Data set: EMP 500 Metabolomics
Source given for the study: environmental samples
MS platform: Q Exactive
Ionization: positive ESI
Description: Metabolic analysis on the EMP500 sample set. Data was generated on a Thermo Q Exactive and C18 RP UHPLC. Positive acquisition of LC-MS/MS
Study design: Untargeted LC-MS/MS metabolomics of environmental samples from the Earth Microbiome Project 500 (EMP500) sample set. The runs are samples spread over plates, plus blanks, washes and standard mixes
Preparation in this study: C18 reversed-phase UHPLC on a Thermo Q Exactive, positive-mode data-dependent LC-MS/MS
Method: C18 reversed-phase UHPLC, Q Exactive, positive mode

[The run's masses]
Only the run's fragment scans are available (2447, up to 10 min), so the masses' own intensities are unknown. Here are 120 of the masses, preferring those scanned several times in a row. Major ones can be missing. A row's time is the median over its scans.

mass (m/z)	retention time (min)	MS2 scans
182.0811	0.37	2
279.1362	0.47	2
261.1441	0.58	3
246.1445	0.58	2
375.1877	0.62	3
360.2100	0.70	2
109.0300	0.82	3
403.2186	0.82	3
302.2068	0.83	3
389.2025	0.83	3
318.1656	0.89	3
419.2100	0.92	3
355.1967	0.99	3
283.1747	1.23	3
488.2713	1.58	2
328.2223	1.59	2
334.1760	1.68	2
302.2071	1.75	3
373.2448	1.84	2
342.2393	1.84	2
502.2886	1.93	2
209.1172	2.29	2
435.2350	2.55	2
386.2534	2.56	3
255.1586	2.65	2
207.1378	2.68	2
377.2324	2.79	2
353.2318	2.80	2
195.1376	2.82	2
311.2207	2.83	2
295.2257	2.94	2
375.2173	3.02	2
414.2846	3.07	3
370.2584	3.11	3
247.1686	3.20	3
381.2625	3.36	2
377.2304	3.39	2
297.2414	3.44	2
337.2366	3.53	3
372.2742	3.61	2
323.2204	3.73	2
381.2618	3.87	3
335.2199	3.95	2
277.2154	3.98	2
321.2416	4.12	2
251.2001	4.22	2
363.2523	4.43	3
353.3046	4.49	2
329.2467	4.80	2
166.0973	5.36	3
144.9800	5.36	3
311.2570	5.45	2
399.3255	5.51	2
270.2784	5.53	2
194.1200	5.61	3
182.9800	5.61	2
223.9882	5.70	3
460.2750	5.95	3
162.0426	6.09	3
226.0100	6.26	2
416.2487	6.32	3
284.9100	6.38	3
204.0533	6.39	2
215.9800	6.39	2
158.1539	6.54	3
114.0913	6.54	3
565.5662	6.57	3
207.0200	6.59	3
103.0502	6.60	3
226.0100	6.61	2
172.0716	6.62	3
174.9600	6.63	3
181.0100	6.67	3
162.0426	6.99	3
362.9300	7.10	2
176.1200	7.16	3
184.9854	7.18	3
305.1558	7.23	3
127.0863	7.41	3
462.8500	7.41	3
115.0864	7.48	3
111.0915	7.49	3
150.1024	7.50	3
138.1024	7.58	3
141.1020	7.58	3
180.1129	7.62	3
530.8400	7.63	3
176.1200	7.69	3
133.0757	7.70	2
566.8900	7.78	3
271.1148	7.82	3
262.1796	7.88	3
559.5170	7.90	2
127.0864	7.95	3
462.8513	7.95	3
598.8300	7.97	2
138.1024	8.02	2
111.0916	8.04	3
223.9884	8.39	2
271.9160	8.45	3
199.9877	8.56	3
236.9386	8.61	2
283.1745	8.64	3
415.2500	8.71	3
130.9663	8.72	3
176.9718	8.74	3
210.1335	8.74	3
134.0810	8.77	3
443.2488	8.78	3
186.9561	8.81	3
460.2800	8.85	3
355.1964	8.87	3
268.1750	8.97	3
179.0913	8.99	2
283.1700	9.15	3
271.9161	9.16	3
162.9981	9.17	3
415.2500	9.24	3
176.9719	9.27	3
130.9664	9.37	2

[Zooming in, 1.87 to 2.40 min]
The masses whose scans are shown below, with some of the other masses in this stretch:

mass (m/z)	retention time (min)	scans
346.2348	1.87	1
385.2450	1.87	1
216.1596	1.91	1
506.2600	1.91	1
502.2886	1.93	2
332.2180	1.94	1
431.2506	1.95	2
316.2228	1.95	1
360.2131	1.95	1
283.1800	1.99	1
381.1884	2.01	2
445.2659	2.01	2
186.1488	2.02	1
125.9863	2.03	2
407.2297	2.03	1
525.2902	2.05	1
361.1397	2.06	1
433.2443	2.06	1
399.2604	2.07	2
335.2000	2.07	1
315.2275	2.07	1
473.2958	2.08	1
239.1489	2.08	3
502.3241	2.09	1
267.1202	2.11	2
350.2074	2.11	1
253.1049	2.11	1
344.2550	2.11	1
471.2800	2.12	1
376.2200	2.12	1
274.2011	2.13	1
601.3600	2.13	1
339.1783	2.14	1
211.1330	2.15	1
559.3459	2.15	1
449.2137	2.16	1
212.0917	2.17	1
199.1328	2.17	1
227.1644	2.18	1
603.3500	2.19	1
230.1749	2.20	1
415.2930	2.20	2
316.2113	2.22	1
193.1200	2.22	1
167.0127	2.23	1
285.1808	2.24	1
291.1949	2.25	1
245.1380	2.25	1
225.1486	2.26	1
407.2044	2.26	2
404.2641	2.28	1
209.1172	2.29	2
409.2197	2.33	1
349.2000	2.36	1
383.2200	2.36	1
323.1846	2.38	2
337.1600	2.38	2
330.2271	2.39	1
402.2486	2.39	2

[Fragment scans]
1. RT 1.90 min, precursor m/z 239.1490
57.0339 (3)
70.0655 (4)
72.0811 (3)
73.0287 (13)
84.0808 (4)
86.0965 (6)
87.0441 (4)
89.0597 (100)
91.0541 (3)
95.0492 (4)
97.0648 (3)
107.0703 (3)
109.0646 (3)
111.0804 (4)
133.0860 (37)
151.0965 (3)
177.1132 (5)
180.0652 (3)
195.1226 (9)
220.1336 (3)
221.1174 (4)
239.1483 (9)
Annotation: [M+H]+ of C10H22O6, probably pentaethylene glycol, OCCOCCOCCOCCOCCO.
Peak assignments: 239.1483 precursor; 195.1226 C8H19O5+; 177.1132 C8H17O4+ (piece *CCOCCOCCOCCO); 133.0860 C6H13O3+ (piece *CCOCCOCCO); 111.0804 C7H11O+; 89.0597 C4H9O2+ (piece *CCOCCO); 73.0287 C3H5O2+
Possible structures for C10H22O6 [M+H]+ (probability): pentaethylene glycol, OCCOCCOCCOCCOCCO 0.84; other 0.16

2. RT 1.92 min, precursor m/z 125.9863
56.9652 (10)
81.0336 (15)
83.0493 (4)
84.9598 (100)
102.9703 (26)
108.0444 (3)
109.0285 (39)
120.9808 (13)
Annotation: Reads as calcium adduct ion (CaC3H4NO2+).

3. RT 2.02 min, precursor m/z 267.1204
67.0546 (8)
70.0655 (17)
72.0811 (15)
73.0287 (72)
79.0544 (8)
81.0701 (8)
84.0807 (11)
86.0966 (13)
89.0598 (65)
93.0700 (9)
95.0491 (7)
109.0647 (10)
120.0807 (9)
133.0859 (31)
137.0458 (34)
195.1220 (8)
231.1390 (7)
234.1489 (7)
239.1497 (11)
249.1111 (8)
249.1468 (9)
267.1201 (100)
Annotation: Losses from the precursor: H2O to 249.1111. Small ions: 120.0807 C8H10N+, 93.0700 C7H9+, 89.0598 C4H9O2+, 86.0966 C5H12N+, 84.0807 C5H10N+, 81.0701 C6H9+, 79.0544 C6H7+, 73.0287 C3H5O2+, 72.0811 C4H10N+, 70.0655 C4H8N+, 67.0546 C5H7+. Possible markers: 89.0598 (polyethylene glycol unit), 86.0966 (leucine or isoleucine immonium), 84.0807 (lysine or pipecolate immonium). No confident formula. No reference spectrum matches.

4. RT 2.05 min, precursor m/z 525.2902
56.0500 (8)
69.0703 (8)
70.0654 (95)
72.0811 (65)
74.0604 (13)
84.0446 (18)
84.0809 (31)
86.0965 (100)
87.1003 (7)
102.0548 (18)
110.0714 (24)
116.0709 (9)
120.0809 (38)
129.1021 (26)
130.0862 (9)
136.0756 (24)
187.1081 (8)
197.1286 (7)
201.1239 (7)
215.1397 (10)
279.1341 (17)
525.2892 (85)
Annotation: Best ion formula, uncertain: C25H41N4O8+. Another ion of the same compound would help confirm this.
Peak assignments: 525.2892 precursor; 279.1341 C14H19N2O4+; 215.1397 C10H19N2O3+; 201.1239 C9H17N2O3+; 197.1286 C10H17N2O2+; 187.1081 C8H15N2O3+; 136.0756 C8H10NO+; 130.0862 C6H12NO2+; 129.1021 C6H13N2O+; 120.0809 C8H10N+; 116.0709 C5H10NO2+; 110.0714 C5H8N3+; 102.0548 C4H8NO2+; 86.0965 C5H12N+; 84.0809 C5H10N+; 84.0446 C4H6NO+; 74.0604 C3H8NO+; 72.0811 C4H10N+; 70.0654 C4H8N+; 69.0703 C5H9+; 56.0500 C3H6N+

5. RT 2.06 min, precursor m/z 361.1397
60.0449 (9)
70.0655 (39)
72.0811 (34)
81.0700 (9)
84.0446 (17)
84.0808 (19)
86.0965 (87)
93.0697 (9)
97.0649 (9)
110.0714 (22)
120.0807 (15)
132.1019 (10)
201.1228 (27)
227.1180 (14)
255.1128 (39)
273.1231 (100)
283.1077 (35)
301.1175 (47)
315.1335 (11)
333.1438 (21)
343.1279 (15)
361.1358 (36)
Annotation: Losses from the precursor: CO to 333.1438, CH2O2 to 315.1335. Formula candidates: C18H21N2O6+, score 0.78. Top candidate: [M+H]+ of C18H20N2O6. If C18H21N2O6+: assigned ions: 343.1279 C18H19N2O5+, 333.1438 C17H21N2O5+, 315.1335 C17H19N2O4+, 301.1175 C16H17N2O4+, 283.1077 C16H15N2O3+, 273.1231 C15H17N2O3+, 255.1128 C15H15N2O2+, 227.1180 C14H15N2O+, 132.1019 C6H14NO2+, 120.0807 C8H10N+, 97.0649 C6H9O+, 93.0697 C7H9+, 86.0965 C5H12N+, 84.0808 C5H10N+, 84.0446 C4H6NO+, 81.0700 C6H9+, 72.0811 C4H10N+, 70.0655 C4H8N+, 60.0449 C2H6NO+. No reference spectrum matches.

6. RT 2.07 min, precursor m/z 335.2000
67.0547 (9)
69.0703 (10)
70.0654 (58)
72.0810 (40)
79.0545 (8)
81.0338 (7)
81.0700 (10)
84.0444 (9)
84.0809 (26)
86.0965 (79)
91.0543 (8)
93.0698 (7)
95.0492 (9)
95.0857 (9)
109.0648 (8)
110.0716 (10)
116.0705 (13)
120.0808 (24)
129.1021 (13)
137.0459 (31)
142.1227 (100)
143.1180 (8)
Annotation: Small ions: 120.0808 C8H10N+, 116.0705 C5H10NO2+, 95.0857 C7H11+, 93.0698 C7H9+, 91.0543 C7H7+, 86.0965 C5H12N+, 84.0809 C5H10N+, 84.0444 C4H6NO+, 81.0700 C6H9+, 81.0338 C5H5O+, 79.0545 C6H7+, 72.0810 C4H10N+, 70.0654 C4H8N+, 69.0703 C5H9+, 67.0547 C5H7+. Possible markers: 120.0808 (phenylalanine immonium), 86.0965 (leucine or isoleucine immonium), 84.0809 (lysine or pipecolate immonium). No confident formula. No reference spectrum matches.

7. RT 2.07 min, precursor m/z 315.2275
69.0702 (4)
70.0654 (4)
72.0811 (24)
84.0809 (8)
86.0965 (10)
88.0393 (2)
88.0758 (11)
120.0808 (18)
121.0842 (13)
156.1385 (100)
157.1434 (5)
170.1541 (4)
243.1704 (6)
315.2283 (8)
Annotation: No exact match. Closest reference: H-Leu-Ile-OH, CCC(C)C(NC(=O)C(N)CC(C)C)C(=O)O ([M+H]+ 245.1860), shifted by +70.0419 (+C4H6O). Ion C16H31N2O4+, neutral C16H30N2O4. Treat the relationship as a lead only.
Peak assignments: 315.2283 precursor; 156.1385 C9H18NO+; 120.0808 C8H10N+; 86.0965 C5H12N+; 84.0809 C5H10N+; 72.0811 C4H10N+; 70.0654 C4H8N+; 69.0702 C5H9+

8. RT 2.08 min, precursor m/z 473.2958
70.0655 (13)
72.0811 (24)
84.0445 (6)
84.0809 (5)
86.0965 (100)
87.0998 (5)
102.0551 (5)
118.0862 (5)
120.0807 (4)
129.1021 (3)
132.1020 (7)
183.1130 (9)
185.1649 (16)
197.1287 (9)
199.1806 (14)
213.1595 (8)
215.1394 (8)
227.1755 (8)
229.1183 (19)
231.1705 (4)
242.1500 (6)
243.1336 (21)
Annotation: Composition C22H41N4O7+; not identified further.
Peak assignments: 243.1336 C11H19N2O4+; 242.1500 C11H20N3O3+; 229.1183 C10H17N2O4+; 227.1755 C12H23N2O2+; 215.1394 C10H19N2O3+; 213.1595 C11H21N2O2+; 199.1806 C11H23N2O+; 197.1287 C10H17N2O2+; 185.1649 C10H21N2O+; 183.1130 C9H15N2O2+; 132.1020 C6H14NO2+; 118.0862 C5H12NO2+; 102.0551 C4H8NO2+; 86.0965 C5H12N+; 84.0809 C5H10N+; 84.0445 C4H6NO+; 72.0811 C4H10N+; 70.0655 C4H8N+

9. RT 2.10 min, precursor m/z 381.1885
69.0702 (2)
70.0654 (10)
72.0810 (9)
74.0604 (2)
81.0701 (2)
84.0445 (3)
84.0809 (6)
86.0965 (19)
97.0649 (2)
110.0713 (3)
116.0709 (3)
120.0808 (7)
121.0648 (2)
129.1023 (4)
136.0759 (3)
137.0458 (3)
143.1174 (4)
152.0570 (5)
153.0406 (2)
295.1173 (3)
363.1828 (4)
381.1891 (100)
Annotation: Small ions: 136.0759 C8H10NO+, 120.0808 C8H10N+, 116.0709 C5H10NO2+, 97.0649 C6H9O+, 86.0965 C5H12N+, 84.0809 C5H10N+, 84.0445 C4H6NO+, 81.0701 C6H9+, 74.0604 C3H8NO+, 72.0810 C4H10N+, 70.0654 C4H8N+, 69.0702 C5H9+. Possible markers: 136.0759 (tyrosine immonium), 120.0808 (phenylalanine immonium), 86.0965 (leucine or isoleucine immonium). No confident formula. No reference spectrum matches.

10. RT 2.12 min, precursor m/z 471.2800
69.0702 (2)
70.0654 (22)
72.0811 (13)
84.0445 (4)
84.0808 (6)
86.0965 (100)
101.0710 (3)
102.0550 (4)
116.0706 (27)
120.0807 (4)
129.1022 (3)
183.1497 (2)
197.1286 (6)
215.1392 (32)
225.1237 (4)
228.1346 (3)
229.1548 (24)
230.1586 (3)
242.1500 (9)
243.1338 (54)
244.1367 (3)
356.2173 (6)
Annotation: Ion C22H39N4O7+, likely [M+H]+ of C22H38N4O7; structure open.
Peak assignments: 356.2173 C17H30N3O5+; 243.1338 C11H19N2O4+; 242.1500 C11H20N3O3+; 229.1548 C11H21N2O3+; 225.1237 C11H17N2O3+; 215.1392 C10H19N2O3+; 197.1286 C10H17N2O2+; 116.0706 C5H10NO2+; 86.0965 C5H12N+; 84.0808 C5H10N+; 84.0445 C4H6NO+; 72.0811 C4H10N+; 70.0654 C4H8N+

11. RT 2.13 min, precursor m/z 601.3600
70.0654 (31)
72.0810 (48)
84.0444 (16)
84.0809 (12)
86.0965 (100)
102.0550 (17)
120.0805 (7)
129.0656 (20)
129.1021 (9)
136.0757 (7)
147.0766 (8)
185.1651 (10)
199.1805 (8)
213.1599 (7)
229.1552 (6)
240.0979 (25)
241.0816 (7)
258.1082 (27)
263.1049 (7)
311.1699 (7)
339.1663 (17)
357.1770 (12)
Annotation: Small ions: 129.0656 C5H9N2O2+, 120.0805 C8H10N+, 102.0550 C4H8NO2+, 86.0965 C5H12N+, 84.0809 C5H10N+, 84.0444 C4H6NO+, 72.0810 C4H10N+, 70.0654 C4H8N+. Possible markers: 86.0965 (leucine or isoleucine immonium), 84.0444 (glutamate or glutamine fragment), 70.0654 (proline immonium). No confident formula. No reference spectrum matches.

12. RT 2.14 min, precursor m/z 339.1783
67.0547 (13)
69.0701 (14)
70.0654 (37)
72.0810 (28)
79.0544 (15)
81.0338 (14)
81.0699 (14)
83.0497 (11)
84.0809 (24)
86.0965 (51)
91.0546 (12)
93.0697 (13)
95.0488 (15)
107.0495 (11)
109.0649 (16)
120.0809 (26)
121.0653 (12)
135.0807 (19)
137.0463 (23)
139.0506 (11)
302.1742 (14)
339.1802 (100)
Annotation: Small ions: 135.0807 C9H11O+, 121.0653 C8H9O+, 120.0809 C8H10N+, 107.0495 C7H7O+, 93.0697 C7H9+, 91.0546 C7H7+, 86.0965 C5H12N+, 84.0809 C5H10N+, 83.0497 C5H7O+, 81.0699 C6H9+, 81.0338 C5H5O+, 79.0544 C6H7+, 72.0810 C4H10N+, 70.0654 C4H8N+, 69.0701 C5H9+, 67.0547 C5H7+. Possible markers: 120.0809 (phenylalanine immonium), 91.0546 (benzyl or tropylium), 86.0965 (leucine or isoleucine immonium). No confident formula. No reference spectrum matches.

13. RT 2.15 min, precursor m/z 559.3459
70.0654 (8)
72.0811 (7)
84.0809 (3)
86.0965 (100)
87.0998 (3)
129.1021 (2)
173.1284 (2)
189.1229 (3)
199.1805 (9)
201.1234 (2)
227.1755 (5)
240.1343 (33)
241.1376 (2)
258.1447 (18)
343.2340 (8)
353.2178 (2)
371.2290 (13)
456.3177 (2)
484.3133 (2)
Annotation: Ion C25H47N6O8+, likely [M+H]+ of C25H46N6O8; structure open.
Peak assignments: 371.2290 C17H31N4O5+; 343.2340 C16H31N4O4+; 258.1447 C11H20N3O4+; 240.1343 C11H18N3O3+; 227.1755 C12H23N2O2+; 199.1805 C11H23N2O+; 86.0965 C5H12N+; 72.0811 C4H10N+; 70.0654 C4H8N+

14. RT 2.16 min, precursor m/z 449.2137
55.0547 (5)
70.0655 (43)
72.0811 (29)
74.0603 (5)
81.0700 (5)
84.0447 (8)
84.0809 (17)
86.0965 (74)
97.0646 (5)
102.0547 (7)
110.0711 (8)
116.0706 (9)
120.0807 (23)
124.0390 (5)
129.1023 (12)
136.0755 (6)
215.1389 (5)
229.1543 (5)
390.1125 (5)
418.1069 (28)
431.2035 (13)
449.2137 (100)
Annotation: Losses from the precursor: H2O to 431.2035. Small ions: 120.0807 C8H10N+, 116.0706 C5H10NO2+, 102.0547 C4H8NO2+, 86.0965 C5H12N+, 84.0809 C5H10N+, 84.0447 C4H6NO+, 81.0700 C6H9+, 74.0603 C3H8NO+, 72.0811 C4H10N+, 70.0655 C4H8N+, 55.0547 C4H7+. Possible markers: 120.0807 (phenylalanine immonium), 86.0965 (leucine or isoleucine immonium), 84.0809 (lysine or pipecolate immonium). No confident formula. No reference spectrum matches.

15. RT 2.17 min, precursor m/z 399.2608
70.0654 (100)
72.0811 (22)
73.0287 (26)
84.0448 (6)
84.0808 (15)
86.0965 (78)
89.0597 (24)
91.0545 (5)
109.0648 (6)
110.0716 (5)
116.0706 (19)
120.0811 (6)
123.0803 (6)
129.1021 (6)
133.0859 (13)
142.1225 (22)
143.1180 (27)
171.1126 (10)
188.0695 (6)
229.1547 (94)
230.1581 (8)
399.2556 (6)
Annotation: Ion C19H35N4O5+, likely [M+H]+ of C19H34N4O5; structure open. This scan alone may not settle the call.
Peak assignments: 399.2556 precursor; 229.1547 C11H21N2O3+; 171.1126 C8H15N2O2+; 143.1180 C7H15N2O+; 142.1225 C8H16NO+; 129.1021 C6H13N2O+; 123.0803 C8H11O+; 120.0811 C8H10N+; 116.0706 C5H10NO2+; 110.0716 C5H8N3+; 109.0648 C7H9O+; 91.0545 C7H7+; 86.0965 C5H12N+; 84.0808 C5H10N+; 84.0448 C4H6NO+; 73.0287 C3H5O2+; 72.0811 C4H10N+; 70.0654 C4H8N+
Possible structures for C19H34N4O5 [M+H]+ (probability): CCC(C)C(NC(=O)CN)C(=O)NC(C(=O)N1CCCC1C(=O)O)C(C)CC (in silico) 0.06; CCC(C)C(NC(=O)CN)C(=O)NC(CC(C)C)C(=O)N1CCCC1C(=O)O (in silico) 0.05; other 0.89

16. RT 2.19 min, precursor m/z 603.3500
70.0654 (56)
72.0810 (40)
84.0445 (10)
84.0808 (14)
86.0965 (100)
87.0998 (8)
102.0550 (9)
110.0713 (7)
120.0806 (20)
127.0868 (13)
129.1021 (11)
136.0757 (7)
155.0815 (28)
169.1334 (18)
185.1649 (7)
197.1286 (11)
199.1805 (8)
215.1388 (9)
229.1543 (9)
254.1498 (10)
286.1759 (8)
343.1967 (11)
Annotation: Ion C30H47N6O7+, likely [M+H]+ of C30H46N6O7; structure open. This scan alone may not settle the call.
Peak assignments: 343.1967 C15H27N4O5+; 286.1759 C13H24N3O4+; 254.1498 C12H20N3O3+; 229.1543 C11H21N2O3+; 215.1388 C10H19N2O3+; 199.1805 C11H23N2O+; 197.1286 C10H17N2O2+; 185.1649 C10H21N2O+; 169.1334 C9H17N2O+; 155.0815 C7H11N2O2+; 136.0757 C8H10NO+; 129.1021 C6H13N2O+; 127.0868 C6H11N2O+; 120.0806 C8H10N+; 110.0713 C5H8N3+; 102.0550 C4H8NO2+; 86.0965 C5H12N+; 84.0808 C5H10N+; 84.0445 C4H6NO+; 72.0810 C4H10N+; 70.0654 C4H8N+

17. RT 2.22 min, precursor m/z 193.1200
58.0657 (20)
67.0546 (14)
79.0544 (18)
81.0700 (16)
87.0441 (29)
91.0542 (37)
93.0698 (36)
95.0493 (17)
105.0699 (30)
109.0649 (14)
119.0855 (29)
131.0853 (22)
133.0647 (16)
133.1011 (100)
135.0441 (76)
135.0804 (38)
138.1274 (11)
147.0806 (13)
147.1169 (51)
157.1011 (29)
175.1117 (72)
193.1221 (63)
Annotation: Small ions: 119.0855 C9H11+, 87.0441 C4H7O2+, 81.0700 C6H9+, 67.0546 C5H7+, 58.0657 C3H8N+. No confident formula. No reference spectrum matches.

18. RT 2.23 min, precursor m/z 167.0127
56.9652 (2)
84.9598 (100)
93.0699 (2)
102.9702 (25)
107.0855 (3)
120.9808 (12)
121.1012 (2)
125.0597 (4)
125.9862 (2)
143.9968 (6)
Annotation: Reads as inorganic or metal-containing ion.

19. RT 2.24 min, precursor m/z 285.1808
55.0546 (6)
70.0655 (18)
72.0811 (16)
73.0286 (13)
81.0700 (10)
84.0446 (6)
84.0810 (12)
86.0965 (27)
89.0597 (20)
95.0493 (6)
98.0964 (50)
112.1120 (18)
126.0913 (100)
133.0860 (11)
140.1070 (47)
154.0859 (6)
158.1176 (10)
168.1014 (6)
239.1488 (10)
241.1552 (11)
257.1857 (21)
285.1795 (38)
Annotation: Composition C14H25N2O4+; not identified further. May be an in-source fragment.
Peak assignments: 285.1795 precursor; 257.1857 C13H25N2O3+; 241.1552 C12H21N2O3+; 168.1014 C9H14NO2+; 158.1176 C8H16NO2+; 154.0859 C8H12NO2+; 140.1070 C8H14NO+; 126.0913 C7H12NO+; 112.1120 C7H14N+; 98.0964 C6H12N+; 95.0493 C6H7O+; 86.0965 C5H12N+; 84.0810 C5H10N+; 84.0446 C4H6NO+; 81.0700 C6H9+; 73.0286 C3H5O2+; 72.0811 C4H10N+; 70.0655 C4H8N+; 55.0546 C4H7+

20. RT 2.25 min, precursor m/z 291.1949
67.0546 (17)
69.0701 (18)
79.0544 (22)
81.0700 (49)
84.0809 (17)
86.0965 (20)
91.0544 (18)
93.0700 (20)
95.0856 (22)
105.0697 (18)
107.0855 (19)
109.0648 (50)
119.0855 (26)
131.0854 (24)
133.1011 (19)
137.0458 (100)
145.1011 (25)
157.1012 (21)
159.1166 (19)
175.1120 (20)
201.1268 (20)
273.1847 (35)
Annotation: Losses from the precursor: H2O to 273.1847. Small ions: 159.1166 C12H15+, 157.1012 C12H13+, 145.1011 C11H13+, 133.1011 C10H13+, 131.0854 C10H11+, 119.0855 C9H11+, 107.0855 C8H11+, 105.0697 C8H9+, 95.0856 C7H11+, 93.0700 C7H9+, 91.0544 C7H7+, 86.0965 C5H12N+, 84.0809 C5H10N+, 81.0700 C6H9+, 79.0544 C6H7+, 69.0701 C5H9+, 67.0546 C5H7+. Possible markers: 91.0544 (benzyl or tropylium), 86.0965 (leucine or isoleucine immonium), 84.0809 (lysine or pipecolate immonium). No confident formula. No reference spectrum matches.

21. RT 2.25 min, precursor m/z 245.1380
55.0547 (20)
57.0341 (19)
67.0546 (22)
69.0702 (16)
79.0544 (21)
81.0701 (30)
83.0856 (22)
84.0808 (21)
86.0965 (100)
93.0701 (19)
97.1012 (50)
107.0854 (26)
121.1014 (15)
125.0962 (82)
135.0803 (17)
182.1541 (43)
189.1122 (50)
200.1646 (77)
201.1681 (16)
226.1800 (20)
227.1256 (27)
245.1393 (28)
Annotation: Losses from the precursor: C6H10O5 to 83.0856. Small ions: 107.0854 C8H11+, 97.1012 C7H13+, 93.0701 C7H9+, 86.0965 C5H12N+, 84.0808 C5H10N+, 83.0856 C6H11+, 81.0701 C6H9+, 79.0544 C6H7+, 69.0702 C5H9+, 67.0546 C5H7+, 57.0341 C3H5O+, 55.0547 C4H7+. Possible markers: 86.0965 (leucine or isoleucine immonium), 84.0808 (lysine or pipecolate immonium). No confident formula. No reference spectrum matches.

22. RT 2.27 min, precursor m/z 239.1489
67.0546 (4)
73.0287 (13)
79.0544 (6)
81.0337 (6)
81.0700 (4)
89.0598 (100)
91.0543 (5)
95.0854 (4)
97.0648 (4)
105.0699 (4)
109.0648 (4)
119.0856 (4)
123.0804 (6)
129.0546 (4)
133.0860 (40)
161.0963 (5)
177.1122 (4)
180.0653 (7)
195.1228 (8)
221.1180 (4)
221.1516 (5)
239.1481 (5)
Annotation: [M+H]+ of C10H22O6, probably pentaethylene glycol, OCCOCCOCCOCCOCCO.
Peak assignments: 239.1481 precursor; 195.1228 C8H19O5+; 133.0860 C6H13O3+ (piece *CCOCCOCCO); 129.0546 C6H9O3+; 123.0804 C8H11O+; 119.0856 C9H11+; 91.0543 C7H7+; 89.0598 C4H9O2+ (piece *CCOCCO); 81.0337 C5H5O+; 79.0544 C6H7+; 73.0287 C3H5O2+; 67.0546 C5H7+
Possible structures for C10H22O6 [M+H]+ (probability): pentaethylene glycol, OCCOCCOCCOCCOCCO 0.79; other 0.21

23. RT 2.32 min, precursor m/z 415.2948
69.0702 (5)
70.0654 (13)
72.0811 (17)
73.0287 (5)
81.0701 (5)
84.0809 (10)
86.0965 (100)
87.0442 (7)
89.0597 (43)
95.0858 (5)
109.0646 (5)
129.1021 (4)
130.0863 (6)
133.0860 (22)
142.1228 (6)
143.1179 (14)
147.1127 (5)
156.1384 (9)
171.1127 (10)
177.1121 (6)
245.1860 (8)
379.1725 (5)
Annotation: Small ions: 142.1228 C8H16NO+, 89.0597 C4H9O2+, 87.0442 C4H7O2+, 86.0965 C5H12N+, 84.0809 C5H10N+, 72.0811 C4H10N+, 70.0654 C4H8N+. Possible markers: 89.0597 (polyethylene glycol unit), 86.0965 (leucine or isoleucine immonium). No confident formula. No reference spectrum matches.

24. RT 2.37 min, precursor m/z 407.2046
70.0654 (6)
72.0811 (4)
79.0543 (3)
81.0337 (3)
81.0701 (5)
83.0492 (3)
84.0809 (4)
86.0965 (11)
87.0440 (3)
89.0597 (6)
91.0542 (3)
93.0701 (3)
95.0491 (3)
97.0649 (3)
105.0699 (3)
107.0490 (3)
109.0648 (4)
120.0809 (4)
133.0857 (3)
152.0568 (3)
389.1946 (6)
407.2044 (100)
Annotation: Losses from the precursor: H2O to 389.1946. Small ions: 120.0809 C8H10N+, 105.0699 C8H9+, 93.0701 C7H9+, 91.0542 C7H7+, 89.0597 C4H9O2+, 87.0440 C4H7O2+, 86.0965 C5H12N+, 84.0809 C5H10N+, 81.0701 C6H9+, 81.0337 C5H5O+, 79.0543 C6H7+, 72.0811 C4H10N+, 70.0654 C4H8N+. Possible markers: 120.0809 (phenylalanine immonium), 91.0542 (benzyl or tropylium), 89.0597 (polyethylene glycol unit). No confident formula. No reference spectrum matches.

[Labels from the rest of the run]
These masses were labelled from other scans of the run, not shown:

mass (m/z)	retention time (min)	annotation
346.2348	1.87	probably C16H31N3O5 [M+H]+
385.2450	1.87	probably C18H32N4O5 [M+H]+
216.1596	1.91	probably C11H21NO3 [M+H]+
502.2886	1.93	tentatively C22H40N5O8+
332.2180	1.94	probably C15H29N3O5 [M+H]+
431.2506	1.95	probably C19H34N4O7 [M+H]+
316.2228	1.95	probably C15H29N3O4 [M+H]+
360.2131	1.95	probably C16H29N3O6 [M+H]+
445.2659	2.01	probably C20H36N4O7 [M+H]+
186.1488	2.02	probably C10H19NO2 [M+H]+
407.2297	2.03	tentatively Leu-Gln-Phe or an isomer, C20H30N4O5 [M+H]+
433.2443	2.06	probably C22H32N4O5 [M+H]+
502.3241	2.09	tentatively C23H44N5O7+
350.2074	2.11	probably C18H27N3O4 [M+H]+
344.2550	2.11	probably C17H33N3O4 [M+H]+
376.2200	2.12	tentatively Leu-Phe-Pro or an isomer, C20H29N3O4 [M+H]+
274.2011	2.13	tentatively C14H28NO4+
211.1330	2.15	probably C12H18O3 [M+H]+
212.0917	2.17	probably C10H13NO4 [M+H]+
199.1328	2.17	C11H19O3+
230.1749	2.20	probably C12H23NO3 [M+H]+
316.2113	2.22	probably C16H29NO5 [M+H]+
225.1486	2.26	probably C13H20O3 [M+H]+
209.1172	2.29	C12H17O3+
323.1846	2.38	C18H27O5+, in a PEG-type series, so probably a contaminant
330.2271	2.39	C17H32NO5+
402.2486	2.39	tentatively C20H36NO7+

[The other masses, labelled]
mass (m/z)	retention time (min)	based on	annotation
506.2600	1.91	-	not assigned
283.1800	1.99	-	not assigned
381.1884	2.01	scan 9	not assigned
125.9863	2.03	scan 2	probably a calcium adduct ion
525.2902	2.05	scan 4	tentatively C25H41N4O8+
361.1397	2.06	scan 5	not assigned
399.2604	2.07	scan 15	probably C19H34N4O5 [M+H]+
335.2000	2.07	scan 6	not assigned
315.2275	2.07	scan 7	probably C16H30N2O4 [M+H]+
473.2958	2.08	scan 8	C22H41N4O7+
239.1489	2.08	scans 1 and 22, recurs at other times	likely pentaethylene glycol, C10H22O6 [M+H]+, usually a lab contaminant (perhaps background, or a peak's tail)
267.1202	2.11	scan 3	not assigned
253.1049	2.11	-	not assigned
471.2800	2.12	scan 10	probably C22H38N4O7 [M+H]+
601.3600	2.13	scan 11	not assigned
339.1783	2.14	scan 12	not assigned
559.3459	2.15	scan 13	probably C25H46N6O8 [M+H]+
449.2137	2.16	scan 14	not assigned
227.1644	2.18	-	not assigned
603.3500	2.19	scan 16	probably C30H46N6O7 [M+H]+
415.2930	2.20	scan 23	not assigned
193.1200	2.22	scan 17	not assigned
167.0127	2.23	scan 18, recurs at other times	probably an inorganic or metal-containing ion (perhaps background, or a peak's tail)
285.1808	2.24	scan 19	C14H25N2O4+
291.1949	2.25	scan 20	not assigned
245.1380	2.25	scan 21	not assigned
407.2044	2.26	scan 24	not assigned
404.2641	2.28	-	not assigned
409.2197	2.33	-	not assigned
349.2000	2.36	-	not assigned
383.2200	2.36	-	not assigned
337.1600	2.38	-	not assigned